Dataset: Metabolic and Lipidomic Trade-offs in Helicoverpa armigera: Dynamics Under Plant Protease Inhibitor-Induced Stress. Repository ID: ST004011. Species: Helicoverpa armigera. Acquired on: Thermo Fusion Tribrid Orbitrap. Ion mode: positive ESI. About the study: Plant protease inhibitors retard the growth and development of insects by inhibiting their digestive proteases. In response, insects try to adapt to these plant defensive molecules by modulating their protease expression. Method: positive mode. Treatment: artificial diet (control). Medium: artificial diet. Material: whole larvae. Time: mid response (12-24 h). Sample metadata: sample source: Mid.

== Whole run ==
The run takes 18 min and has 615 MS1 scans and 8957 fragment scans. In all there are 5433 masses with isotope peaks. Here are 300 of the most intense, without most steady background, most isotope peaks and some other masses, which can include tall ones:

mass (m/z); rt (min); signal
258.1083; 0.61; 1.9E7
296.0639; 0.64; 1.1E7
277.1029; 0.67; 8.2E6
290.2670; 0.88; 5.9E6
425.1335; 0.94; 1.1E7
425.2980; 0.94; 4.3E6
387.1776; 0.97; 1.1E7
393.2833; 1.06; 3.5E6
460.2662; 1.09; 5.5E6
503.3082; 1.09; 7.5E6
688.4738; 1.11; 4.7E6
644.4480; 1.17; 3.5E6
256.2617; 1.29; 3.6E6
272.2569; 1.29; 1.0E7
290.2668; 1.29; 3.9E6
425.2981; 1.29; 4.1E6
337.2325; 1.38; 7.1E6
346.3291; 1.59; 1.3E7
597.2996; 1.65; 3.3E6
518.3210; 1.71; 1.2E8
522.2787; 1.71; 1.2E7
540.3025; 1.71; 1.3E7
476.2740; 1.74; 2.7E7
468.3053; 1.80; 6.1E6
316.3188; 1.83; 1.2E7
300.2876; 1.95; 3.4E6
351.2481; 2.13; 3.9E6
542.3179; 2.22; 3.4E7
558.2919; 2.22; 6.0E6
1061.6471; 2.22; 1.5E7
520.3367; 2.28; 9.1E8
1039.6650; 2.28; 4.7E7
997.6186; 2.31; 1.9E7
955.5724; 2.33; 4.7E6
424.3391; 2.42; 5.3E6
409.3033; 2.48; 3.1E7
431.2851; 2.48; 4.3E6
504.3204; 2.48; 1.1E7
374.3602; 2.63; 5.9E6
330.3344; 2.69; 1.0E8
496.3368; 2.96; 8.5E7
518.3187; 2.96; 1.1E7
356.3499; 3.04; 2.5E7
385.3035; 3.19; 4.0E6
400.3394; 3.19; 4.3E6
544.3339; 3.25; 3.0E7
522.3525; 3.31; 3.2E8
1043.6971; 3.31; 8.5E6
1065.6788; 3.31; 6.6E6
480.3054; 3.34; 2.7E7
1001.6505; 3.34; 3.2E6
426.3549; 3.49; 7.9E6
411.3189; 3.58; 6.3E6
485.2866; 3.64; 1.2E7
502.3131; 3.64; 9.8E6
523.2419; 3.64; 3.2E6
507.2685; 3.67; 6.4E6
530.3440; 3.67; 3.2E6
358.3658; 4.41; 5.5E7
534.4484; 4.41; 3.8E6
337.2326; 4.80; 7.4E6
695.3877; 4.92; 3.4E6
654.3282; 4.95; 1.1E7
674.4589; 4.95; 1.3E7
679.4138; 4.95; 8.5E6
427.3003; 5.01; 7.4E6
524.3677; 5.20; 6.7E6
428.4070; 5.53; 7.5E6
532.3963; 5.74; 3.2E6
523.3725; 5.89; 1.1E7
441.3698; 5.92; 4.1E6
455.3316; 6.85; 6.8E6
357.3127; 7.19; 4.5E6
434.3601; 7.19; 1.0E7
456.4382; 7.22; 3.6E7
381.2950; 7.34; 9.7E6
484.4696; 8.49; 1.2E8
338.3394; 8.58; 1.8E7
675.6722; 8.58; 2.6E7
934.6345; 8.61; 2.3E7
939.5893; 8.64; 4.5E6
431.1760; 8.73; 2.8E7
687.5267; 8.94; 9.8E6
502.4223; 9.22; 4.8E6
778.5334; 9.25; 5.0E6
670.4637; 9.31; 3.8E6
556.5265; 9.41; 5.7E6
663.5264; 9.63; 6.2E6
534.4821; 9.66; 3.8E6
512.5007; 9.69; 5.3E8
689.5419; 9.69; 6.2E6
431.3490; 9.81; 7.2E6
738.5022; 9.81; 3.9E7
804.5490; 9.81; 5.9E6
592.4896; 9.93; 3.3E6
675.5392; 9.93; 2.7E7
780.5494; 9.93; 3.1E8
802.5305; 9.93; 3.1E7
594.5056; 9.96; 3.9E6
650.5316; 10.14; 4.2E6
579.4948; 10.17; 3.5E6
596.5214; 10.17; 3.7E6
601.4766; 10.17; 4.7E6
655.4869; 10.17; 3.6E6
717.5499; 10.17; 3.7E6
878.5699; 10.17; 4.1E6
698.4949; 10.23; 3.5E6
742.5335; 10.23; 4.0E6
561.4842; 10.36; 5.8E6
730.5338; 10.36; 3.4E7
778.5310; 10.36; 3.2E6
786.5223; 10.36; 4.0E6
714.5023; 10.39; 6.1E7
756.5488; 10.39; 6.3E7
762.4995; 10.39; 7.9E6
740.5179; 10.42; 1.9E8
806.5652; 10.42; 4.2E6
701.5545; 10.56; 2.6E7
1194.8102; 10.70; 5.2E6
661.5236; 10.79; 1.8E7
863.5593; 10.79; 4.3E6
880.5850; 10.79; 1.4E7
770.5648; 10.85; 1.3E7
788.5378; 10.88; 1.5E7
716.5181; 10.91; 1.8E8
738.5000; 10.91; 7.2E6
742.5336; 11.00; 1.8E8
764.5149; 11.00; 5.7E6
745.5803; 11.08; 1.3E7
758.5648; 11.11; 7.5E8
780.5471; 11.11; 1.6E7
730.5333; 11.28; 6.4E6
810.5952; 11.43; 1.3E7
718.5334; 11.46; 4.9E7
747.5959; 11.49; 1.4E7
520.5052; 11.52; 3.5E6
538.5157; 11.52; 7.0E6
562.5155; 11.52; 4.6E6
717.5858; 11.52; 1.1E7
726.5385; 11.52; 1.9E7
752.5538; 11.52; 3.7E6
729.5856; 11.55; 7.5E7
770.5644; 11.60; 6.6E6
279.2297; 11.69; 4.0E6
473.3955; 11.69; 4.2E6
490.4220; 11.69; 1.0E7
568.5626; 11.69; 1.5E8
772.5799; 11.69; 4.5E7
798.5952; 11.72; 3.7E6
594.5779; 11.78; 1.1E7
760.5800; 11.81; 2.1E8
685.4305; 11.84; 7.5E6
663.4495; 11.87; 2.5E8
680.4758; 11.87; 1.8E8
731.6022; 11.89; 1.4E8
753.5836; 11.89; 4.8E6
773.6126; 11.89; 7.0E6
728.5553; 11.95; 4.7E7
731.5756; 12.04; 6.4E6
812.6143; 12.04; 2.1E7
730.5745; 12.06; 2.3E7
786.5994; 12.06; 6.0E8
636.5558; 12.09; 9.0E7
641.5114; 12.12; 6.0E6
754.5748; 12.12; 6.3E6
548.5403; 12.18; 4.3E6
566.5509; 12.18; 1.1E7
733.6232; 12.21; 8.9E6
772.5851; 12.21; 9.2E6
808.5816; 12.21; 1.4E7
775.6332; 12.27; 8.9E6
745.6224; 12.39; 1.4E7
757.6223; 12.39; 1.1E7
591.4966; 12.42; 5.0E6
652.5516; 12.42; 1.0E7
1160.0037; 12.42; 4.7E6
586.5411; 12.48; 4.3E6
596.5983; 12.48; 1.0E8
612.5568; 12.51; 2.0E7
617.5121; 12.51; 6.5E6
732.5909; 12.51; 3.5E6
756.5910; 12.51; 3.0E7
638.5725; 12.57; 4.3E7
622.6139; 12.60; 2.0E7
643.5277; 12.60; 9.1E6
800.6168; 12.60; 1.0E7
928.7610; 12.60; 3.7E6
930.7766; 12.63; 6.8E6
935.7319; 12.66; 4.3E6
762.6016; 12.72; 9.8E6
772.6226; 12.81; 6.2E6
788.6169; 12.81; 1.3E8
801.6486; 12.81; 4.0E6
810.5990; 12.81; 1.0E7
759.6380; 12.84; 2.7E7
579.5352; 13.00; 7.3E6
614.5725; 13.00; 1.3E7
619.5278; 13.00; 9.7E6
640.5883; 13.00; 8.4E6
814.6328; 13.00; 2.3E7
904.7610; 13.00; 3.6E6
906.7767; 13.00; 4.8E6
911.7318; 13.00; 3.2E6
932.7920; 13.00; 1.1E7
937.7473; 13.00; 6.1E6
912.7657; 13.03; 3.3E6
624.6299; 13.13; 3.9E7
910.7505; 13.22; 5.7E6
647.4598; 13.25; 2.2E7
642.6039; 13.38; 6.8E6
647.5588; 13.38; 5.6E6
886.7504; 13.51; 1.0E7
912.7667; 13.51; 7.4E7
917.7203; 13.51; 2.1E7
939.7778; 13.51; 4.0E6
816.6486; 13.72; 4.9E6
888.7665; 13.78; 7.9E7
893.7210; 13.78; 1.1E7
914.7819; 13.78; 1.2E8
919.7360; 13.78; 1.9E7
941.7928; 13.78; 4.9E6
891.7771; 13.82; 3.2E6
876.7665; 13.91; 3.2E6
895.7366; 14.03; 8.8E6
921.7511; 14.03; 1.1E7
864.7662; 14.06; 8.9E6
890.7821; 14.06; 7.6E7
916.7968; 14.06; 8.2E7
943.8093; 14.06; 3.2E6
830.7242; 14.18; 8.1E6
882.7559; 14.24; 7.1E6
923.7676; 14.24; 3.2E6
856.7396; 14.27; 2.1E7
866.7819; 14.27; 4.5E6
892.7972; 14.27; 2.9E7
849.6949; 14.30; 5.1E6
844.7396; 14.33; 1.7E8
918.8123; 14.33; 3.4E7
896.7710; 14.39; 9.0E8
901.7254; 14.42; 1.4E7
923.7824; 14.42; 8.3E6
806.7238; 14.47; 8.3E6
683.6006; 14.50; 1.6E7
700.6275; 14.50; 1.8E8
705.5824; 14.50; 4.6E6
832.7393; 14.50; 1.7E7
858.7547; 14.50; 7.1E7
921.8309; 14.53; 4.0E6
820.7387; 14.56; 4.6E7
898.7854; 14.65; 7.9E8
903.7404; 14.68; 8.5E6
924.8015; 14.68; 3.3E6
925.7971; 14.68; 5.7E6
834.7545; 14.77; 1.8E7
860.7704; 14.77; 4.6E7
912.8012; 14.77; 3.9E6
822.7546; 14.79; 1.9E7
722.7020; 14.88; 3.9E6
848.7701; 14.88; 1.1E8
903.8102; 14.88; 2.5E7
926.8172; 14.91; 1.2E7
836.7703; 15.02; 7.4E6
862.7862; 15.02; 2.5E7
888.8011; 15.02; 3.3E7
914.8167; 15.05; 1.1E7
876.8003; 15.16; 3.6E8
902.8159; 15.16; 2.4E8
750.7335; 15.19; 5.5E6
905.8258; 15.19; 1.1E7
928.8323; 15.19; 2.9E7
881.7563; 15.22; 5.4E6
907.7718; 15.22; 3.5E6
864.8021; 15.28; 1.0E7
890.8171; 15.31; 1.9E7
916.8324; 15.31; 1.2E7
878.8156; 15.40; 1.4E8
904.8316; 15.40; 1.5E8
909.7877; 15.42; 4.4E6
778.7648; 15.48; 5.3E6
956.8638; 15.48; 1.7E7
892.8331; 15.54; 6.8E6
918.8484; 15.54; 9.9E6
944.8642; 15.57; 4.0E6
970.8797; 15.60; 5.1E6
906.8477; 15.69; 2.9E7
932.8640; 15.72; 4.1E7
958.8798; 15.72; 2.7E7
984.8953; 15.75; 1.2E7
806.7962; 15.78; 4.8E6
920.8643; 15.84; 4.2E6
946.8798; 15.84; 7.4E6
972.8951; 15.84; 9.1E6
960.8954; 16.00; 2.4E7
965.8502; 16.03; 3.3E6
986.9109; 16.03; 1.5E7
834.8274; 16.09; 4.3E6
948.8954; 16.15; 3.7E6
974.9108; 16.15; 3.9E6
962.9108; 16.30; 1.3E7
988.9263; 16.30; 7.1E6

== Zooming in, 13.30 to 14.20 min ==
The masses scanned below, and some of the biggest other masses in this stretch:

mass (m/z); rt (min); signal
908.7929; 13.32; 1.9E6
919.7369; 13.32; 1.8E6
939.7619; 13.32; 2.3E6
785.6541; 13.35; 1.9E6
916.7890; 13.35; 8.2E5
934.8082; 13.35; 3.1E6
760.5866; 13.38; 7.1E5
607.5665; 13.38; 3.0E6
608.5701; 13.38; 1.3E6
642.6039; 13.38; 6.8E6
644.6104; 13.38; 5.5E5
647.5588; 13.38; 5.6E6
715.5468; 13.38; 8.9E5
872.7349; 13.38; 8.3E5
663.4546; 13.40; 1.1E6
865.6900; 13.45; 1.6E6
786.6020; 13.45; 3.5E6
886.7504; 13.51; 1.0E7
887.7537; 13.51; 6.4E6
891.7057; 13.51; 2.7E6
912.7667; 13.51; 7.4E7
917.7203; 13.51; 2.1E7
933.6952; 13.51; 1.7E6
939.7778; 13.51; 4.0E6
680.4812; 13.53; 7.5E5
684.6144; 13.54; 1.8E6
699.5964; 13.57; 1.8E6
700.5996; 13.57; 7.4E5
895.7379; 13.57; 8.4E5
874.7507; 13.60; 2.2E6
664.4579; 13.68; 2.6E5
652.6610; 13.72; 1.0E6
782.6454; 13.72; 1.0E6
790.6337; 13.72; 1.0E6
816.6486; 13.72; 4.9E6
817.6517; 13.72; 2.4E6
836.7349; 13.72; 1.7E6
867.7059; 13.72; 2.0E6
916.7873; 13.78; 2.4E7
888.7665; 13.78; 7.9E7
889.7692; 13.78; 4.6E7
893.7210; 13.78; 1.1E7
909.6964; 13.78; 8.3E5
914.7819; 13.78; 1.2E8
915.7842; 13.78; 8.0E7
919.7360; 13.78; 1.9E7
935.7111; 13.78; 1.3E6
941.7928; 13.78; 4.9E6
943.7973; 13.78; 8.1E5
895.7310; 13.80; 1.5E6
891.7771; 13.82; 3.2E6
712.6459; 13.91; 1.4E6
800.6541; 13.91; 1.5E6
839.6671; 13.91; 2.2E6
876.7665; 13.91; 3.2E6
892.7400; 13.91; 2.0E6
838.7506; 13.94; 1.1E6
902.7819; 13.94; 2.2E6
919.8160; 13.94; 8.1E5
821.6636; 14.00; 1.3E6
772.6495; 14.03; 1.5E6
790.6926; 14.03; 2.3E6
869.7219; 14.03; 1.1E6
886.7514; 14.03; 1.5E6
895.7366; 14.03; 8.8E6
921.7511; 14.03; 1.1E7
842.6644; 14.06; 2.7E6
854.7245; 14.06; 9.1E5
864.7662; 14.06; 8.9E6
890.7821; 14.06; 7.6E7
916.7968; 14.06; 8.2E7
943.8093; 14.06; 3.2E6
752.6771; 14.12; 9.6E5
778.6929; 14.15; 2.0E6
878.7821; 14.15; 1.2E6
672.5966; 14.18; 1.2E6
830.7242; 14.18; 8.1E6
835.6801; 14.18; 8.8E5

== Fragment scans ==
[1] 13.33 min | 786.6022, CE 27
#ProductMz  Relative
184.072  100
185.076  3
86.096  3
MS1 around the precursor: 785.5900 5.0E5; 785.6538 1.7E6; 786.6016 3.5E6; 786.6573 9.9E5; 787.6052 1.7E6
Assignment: Ion formula C44H85NO8P+; adduct and structure open.

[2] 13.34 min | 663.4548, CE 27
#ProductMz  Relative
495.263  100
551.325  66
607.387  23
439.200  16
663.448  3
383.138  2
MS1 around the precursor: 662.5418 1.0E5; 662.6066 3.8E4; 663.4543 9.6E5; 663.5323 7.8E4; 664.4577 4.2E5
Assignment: Peaks explained: 607.387 C38H56O4P+, 551.325 C34H48O4P+, 495.263 C30H40O4P+, 439.200 C26H32O4P+. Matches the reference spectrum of Tris(2,4-di-tert-butylphenyl)phosphate. Formula C42H63O4P, ion [M+H]+, structure CC(C)(C)c1cc(C(C)(C)C)ccc1OP(=O)(Oc1ccc(C(C)(C)C)cc1C(C)(C)C)Oc1ccc(C(C)(C)C)cc1C(C)(C)C.

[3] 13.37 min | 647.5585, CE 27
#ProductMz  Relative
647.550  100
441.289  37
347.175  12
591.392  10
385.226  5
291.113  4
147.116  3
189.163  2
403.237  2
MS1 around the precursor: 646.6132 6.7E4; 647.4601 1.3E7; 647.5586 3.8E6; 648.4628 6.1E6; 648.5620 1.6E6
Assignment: Ion formula C39H76NaO5+; adduct and structure open. This ion alone may not settle the call. The spectrum may be mixed.

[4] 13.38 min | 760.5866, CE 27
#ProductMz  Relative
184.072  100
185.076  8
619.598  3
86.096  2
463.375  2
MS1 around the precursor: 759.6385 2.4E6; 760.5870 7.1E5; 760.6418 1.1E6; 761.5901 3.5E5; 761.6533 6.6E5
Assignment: C42H83NO8P+; most likely C42H82NO8P as [M+H]+. No structure assigned.

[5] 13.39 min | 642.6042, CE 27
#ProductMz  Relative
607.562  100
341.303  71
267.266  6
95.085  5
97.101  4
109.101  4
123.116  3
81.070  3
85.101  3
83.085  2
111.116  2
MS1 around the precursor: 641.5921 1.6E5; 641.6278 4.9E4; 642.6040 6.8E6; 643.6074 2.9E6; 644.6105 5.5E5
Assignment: Fragment formulas: 607.562 C39H75O4+, 341.303 C21H41O3+, 267.266 C18H35O+. Fragments are those of a diacylglycerol. Mass fits DG 18:0_18:0, C39H76O5, as [M+NH4]+.

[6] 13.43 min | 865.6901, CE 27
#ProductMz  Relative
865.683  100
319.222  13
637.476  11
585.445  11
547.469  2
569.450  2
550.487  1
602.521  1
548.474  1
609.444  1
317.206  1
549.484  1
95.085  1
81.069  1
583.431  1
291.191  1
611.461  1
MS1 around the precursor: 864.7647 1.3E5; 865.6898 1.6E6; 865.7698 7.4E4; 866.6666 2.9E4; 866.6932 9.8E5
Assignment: Tentative composition C53H94NaO7+.

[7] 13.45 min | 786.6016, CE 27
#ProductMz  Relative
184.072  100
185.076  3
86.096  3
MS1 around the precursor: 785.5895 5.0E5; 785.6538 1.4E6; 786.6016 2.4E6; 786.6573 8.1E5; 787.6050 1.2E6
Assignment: Ion formula C44H85NO8P+; adduct and structure open. Class: Glycerophospholipids.

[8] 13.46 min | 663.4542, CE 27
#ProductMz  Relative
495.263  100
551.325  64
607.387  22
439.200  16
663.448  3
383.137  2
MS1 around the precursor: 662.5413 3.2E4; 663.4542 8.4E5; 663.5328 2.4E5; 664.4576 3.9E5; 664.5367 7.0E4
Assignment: Fragments: 607.387 C38H56O4P+, 551.325 C34H48O4P+, 495.263 C30H40O4P+, 439.200 C26H32O4P+. Level 2: Tris(2,4-di-tert-butylphenyl)phosphate | C42H63O4P | [M+H]+ | CC(C)(C)c1ccc(OP(=O)(Oc2ccc(C(C)(C)C)cc2C(C)(C)C)Oc2ccc(C(C)(C)C)cc2C(C)(C)C)c(C(C)(C)C)c1

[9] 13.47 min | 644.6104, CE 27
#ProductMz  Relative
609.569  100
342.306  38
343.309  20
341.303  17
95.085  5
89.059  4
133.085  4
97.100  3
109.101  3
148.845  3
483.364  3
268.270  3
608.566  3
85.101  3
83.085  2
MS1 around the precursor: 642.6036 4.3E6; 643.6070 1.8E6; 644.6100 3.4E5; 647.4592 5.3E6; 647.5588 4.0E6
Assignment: Ion formula C39H80NO5+; adduct and structure open. Class: Glycerolipids. What was isolated is the M+2 isotope of that ion.

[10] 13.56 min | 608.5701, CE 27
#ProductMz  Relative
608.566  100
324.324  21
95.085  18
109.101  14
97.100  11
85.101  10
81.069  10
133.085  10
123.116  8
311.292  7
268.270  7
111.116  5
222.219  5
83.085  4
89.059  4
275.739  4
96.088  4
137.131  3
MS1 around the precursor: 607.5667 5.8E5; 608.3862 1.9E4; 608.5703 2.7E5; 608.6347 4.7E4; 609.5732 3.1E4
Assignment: Ion formula C39H75O4+; adduct and structure open. Class: Glycerolipids. What was isolated is the M+1 isotope of that ion.

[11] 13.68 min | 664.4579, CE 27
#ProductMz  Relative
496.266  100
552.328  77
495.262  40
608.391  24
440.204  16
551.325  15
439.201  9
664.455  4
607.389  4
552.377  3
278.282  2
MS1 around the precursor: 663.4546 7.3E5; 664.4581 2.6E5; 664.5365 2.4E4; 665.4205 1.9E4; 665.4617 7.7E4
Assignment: Likely Tris(2,4-di-tert-butylphenyl)phosphate, CC(C)(C)c1ccc(OP(=O)(Oc2ccc(C(C)(C)C)cc2C(C)(C)C)Oc2ccc(C(C)(C)C)cc2C(C)(C)C)c(C(C)(C)C)c1 (C42H63O4P, [M+H]+). What was isolated is the M+1 isotope of that ion.

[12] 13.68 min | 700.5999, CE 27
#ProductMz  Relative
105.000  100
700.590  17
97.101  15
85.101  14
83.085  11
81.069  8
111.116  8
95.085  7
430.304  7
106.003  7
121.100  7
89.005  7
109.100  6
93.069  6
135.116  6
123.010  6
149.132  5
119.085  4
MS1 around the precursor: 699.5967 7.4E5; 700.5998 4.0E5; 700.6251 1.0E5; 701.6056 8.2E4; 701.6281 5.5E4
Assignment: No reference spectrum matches. No formula scored well. Small ions: 111.116 C8H15+, 97.101 C7H13+, 85.101 C6H13+, 83.085 C6H11+.

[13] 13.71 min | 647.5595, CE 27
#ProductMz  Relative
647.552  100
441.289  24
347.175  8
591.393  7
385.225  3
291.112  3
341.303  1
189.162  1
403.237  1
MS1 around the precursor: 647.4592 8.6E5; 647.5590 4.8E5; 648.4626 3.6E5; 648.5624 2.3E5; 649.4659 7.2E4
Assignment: This mass peaks at the same time as that of scan 5, and the two masses fit one molecule, C39H76O5, as [M+NH4]+ there and [M+Na]+ here. The ion is then C39H76NaO5+.

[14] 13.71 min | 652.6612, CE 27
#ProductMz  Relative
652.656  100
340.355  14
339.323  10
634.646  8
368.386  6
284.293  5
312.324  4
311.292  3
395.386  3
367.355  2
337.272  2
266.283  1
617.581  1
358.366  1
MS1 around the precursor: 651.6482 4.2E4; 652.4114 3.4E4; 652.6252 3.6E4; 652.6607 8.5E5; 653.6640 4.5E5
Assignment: Assigned ions: 634.646 C42H84NO2+, 368.386 C24H50NO+, 340.355 C22H46NO+, 339.323 C22H43O2+. C42H86NO3+; most likely C42H85NO3 as [M+H]+. No structure assigned. Class: Sphingolipids.

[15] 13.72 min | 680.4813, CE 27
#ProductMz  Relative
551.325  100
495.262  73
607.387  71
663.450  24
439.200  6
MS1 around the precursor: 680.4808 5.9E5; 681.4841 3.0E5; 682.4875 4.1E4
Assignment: Fragment formulas: 551.325 C34H48O4P+, 495.262 C30H40O4P+. Likely Tris(2,4-di-tert-butylphenyl)phosphate, CC(C)(C)c1ccc(OP(=O)(Oc2ccc(C(C)(C)C)cc2C(C)(C)C)Oc2ccc(C(C)(C)C)cc2C(C)(C)C)c(C(C)(C)C)c1 or a close isomer (C42H63O4P, [M+NH4]+).
Chance of each structure for C42H63O4P [M+NH4]+: Tris(2,4-di-tert-butylphenyl)phosphate, CC(C)(C)c1ccc(OP(=O)(Oc2ccc(C(C)(C)C)cc2C(C)(C)C)Oc2ccc(C(C)(C)C)cc2C(C)(C)C)c(C(C)(C)C)c1: 35%; tris(3,5-ditert-butylphenyl) phosphate, CC(C)(C)c1cc(OP(=O)(Oc2cc(C(C)(C)C)cc(C(C)(C)C)c2)Oc2cc(C(C)(C)C)cc(C(C)(C)C)c2)cc(C(C)(C)C)c1: 4%; none of these: 61%

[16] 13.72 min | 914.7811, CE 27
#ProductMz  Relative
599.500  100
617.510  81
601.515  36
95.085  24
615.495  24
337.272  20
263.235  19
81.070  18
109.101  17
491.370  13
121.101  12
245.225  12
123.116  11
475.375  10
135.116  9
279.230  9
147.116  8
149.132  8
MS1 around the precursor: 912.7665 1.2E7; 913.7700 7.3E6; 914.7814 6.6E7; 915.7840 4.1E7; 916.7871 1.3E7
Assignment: Fragment formulas: 617.510 C39H69O5+, 601.515 C39H69O4+, 599.500 C39H67O4+. Tentative composition C57H104NO7+.

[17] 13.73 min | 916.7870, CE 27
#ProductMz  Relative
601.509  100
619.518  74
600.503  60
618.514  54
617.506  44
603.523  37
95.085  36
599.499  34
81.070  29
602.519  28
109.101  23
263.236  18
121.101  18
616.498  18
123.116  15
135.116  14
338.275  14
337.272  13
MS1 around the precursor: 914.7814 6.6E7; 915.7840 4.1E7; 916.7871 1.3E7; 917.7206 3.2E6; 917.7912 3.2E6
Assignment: Ion formula C57H106NO7+; adduct and structure open. Class: Glycerolipids. This scan alone may not settle the call.

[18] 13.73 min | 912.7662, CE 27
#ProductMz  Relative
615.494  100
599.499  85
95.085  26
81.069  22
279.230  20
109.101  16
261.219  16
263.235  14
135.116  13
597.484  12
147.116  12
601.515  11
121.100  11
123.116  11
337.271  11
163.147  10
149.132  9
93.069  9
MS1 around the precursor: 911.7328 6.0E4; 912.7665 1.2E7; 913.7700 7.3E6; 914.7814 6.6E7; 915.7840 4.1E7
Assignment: Tentative composition C55H103NNaO7+. This ion alone may not settle the call.

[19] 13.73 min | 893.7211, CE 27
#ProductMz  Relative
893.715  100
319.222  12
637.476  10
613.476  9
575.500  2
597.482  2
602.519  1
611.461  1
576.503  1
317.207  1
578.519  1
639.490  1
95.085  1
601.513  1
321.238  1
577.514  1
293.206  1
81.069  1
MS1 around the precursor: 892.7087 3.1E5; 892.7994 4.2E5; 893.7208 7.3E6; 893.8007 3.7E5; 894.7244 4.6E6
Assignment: Tentative composition C55H98NaO7+.

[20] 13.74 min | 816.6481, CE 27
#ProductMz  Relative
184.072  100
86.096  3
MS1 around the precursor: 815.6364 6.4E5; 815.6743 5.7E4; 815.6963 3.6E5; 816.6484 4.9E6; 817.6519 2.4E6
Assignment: Likely the lipid PC 38:2 (C46H88NO8P, [M+H]+). What was isolated is the M+2 isotope of that ion.

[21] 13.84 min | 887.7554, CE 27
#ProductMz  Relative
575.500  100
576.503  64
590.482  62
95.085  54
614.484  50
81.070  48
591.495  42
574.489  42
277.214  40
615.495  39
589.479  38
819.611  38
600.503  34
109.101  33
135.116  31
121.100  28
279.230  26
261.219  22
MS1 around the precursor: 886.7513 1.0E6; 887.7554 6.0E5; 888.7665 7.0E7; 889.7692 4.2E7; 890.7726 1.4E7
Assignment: Tentative composition C55H100NO7+.

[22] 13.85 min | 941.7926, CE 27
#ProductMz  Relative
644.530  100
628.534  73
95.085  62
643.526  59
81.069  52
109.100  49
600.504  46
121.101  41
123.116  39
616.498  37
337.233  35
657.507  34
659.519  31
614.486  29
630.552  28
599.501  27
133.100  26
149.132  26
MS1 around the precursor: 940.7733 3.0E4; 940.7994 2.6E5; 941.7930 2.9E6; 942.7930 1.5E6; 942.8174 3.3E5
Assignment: Tentative composition C58H105N2O7+. This ion alone may not settle the call.

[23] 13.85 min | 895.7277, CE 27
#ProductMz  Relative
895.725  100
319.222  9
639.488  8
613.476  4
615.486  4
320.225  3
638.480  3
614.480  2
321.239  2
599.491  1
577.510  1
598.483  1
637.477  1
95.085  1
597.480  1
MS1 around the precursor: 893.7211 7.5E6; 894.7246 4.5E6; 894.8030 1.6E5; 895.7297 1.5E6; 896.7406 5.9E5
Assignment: Tentative composition C55H100NaO7+.

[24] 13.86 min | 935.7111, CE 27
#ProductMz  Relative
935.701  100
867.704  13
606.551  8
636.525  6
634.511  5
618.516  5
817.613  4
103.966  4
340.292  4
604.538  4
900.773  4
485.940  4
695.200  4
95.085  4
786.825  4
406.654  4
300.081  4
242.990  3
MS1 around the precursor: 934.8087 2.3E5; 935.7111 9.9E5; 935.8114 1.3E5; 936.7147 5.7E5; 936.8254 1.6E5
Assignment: Appears at about the same time as scan 16, and the two masses fit one molecule, C57H100O7, as [M+NH4]+ there and [M+K]+ here. The ion is then C57H100KO7+.

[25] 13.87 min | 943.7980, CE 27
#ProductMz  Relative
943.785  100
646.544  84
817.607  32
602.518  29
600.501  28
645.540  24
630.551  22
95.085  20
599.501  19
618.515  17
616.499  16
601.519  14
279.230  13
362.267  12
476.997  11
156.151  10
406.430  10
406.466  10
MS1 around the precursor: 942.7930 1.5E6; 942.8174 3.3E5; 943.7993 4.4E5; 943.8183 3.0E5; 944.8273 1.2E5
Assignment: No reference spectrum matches. No formula scored well.

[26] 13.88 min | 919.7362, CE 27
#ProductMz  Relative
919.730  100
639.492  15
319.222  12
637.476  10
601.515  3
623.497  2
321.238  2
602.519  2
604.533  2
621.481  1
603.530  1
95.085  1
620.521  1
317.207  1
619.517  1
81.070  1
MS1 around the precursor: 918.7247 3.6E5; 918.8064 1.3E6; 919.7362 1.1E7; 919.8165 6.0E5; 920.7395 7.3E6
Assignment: Elutes with scan 16, and together they fit one molecule, C57H100O7, as [M+NH4]+ there and [M+Na]+ here. So this ion is probably C57H100NaO7+.

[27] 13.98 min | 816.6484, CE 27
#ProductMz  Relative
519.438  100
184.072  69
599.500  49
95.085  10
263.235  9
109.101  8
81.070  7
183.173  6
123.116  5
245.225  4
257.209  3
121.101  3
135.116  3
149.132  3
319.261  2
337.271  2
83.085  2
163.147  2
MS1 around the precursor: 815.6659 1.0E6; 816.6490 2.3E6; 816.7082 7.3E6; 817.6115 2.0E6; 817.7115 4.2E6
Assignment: C46H91NO8P+; most likely C46H90NO8P as [M+H]+. No structure assigned. This scan alone may not settle the call. The spectrum may be mixed.

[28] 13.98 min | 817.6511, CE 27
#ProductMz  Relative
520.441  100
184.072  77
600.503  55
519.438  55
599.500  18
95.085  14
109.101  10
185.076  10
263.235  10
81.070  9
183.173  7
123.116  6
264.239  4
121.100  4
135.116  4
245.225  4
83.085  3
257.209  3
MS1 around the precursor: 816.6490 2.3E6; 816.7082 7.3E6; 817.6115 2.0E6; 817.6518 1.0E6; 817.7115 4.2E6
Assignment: Tentatively the lipid PC 38:1 (C46H90NO8P, [M+H]+). What was isolated is the M+1 isotope of that ion. The spectrum may be mixed.

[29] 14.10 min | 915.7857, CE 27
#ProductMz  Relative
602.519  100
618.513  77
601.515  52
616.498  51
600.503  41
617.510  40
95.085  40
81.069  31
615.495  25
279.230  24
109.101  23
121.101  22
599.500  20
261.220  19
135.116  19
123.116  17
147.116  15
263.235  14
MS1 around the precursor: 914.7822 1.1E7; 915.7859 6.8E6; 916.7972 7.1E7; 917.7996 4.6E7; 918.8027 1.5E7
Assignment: Tentative composition C57H104NO7+.

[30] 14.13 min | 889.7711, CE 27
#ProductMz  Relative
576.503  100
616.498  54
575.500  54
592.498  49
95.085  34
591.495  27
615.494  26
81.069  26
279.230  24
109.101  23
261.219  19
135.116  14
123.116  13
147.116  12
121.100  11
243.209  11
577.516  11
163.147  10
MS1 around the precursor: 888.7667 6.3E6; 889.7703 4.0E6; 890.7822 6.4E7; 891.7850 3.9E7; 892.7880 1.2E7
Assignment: Tentative composition C55H102NO7+.

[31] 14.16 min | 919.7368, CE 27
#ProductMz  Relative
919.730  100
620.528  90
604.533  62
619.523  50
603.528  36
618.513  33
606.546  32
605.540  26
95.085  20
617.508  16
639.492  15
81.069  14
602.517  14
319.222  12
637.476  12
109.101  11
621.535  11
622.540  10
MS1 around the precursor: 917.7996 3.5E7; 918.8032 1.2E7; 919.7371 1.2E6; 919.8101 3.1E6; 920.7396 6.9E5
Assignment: This mass peaks at the same time as that of scan 16, and together they fit one molecule, C57H100O7, as [M+NH4]+ there and [M+Na]+ here. So this ion is probably C57H100NaO7+.

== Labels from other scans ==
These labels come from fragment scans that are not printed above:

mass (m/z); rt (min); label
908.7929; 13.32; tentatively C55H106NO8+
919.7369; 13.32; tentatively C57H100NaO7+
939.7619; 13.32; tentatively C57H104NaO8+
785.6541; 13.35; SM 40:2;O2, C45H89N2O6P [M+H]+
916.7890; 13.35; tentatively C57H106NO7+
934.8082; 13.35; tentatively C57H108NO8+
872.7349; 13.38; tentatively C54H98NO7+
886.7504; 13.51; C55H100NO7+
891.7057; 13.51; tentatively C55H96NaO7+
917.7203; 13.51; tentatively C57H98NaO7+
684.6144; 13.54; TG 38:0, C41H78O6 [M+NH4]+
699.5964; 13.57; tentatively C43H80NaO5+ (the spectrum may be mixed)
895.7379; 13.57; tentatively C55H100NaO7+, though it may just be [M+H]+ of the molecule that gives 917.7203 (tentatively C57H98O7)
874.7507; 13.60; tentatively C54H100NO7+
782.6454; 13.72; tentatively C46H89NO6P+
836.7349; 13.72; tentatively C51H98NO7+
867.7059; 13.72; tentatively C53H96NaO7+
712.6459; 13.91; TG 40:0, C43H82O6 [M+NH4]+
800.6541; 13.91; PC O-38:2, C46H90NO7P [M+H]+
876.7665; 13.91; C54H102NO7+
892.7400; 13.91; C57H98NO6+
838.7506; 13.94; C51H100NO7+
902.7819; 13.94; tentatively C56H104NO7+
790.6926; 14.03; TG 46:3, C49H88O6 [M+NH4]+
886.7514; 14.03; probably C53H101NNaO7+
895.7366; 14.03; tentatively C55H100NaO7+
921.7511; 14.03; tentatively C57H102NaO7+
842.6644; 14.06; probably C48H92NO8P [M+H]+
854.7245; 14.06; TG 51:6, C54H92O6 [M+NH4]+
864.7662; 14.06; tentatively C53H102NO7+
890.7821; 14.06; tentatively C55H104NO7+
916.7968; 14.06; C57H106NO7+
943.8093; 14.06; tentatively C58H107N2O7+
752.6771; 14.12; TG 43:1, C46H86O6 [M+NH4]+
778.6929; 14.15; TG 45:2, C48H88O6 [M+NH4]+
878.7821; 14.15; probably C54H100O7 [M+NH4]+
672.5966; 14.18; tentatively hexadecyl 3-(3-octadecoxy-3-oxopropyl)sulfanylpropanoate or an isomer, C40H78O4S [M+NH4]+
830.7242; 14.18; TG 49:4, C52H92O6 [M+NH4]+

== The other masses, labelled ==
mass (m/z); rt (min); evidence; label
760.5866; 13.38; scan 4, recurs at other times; probably C42H82NO8P [M+H]+ (perhaps background, or a peak's tail)
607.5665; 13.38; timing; probably [M+H-H2O]+ of the molecule that gives 642.6039 (DG 18:0_18:0)
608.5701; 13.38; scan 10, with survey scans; probably an isotope peak of 607.5665
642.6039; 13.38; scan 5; DG 18:0_18:0, C39H76O5 [M+NH4]+
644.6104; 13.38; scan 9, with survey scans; probably an isotope peak of 642.6039
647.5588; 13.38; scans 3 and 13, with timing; probably [M+Na]+ of the molecule that gives 642.6039 (DG 18:0_18:0)
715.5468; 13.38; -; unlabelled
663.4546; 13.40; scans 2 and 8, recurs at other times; putatively Tris(2,4-di-tert-butylphenyl)phosphate, C42H63O4P [M+H]+, usually a lab contaminant (perhaps background, or a peak's tail)
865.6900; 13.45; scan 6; tentatively C53H94NaO7+
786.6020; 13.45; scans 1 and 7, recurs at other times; C44H85NO8P+ (perhaps background, or a peak's tail)
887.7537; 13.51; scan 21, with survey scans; probably an isotope peak of 886.7504
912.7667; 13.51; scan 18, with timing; tentatively C55H103NNaO7+, though it may just be [M+NH4]+ of the molecule that gives 917.7203 (tentatively C57H98O7)
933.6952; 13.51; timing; probably [M+K]+ of the molecule that gives 917.7203 (tentatively C57H98O7)
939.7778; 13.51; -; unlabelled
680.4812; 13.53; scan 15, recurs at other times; likely Tris(2,4-di-tert-butylphenyl)phosphate or an isomer, C42H63O4P [M+NH4]+, usually a lab contaminant (perhaps background, or a peak's tail)
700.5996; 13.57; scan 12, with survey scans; probably an isotope peak of 699.5964
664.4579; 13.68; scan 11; perhaps an isotope peak of C42H64O4P+
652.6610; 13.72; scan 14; probably C42H85NO3 [M+H]+
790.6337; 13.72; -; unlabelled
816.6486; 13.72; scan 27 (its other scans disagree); probably C46H90NO8P [M+H]+ (the spectrum may be mixed)
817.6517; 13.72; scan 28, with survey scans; probably an isotope peak of 816.6486
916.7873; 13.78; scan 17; probably C57H106NO7+
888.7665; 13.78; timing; probably [M+NH4]+ of the molecule that gives 893.7210 (tentatively C55H98O7)
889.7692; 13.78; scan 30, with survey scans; probably an isotope peak of 888.7665
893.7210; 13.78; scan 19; tentatively C55H98NaO7+, which with 888.7665 and 909.6964 fits [M+Na]+ of C55H98O7
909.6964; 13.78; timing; probably [M+K]+ of the molecule that gives 893.7210 (tentatively C55H98O7)
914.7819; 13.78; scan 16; tentatively C57H104NO7+, which with 919.7360 and 935.7111 fits [M+NH4]+ of C57H100O7
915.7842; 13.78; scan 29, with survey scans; probably an isotope peak of 914.7819
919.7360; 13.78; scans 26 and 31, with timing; probably [M+Na]+ of the molecule that gives 914.7819 (tentatively C57H100O7)
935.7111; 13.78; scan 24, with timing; probably [M+K]+ of the molecule that gives 914.7819 (tentatively C57H100O7)
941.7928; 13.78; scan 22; tentatively C58H105N2O7+
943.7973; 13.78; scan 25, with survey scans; probably an isotope peak of 941.7928
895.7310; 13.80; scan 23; tentatively C55H100NaO7+
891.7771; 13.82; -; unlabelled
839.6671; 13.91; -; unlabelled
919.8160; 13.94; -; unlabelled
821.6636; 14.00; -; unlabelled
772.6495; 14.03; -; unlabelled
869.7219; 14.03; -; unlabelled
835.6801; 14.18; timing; probably [M+Na]+ of the molecule that gives 830.7242 (TG 49:4)

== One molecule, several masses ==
- At 13.38 min, 3 masses probably come from one molecule, DG 18:0_18:0 (C39H76O5): 642.6039 [M+NH4]+, 647.5588 [M+Na]+ and 607.5665 [M+H-H2O]+.
- At 13.51 min, 2 masses probably come from one molecule, C57H98O7: 917.7203 [M+Na]+ and 933.6952 [M+K]+.
- At 13.78 min, 3 masses probably come from one molecule, C57H100O7: 914.7819 [M+NH4]+, 919.7360 [M+Na]+ and 935.7111 [M+K]+.
- At 13.78 min, 3 masses probably come from one molecule, C55H98O7: 893.7210 [M+Na]+, 888.7665 [M+NH4]+ and 909.6964 [M+K]+.
- At 14.18 min, 2 masses probably come from one molecule, TG 49:4 (C52H92O6): 830.7242 [M+NH4]+ and 835.6801 [M+Na]+.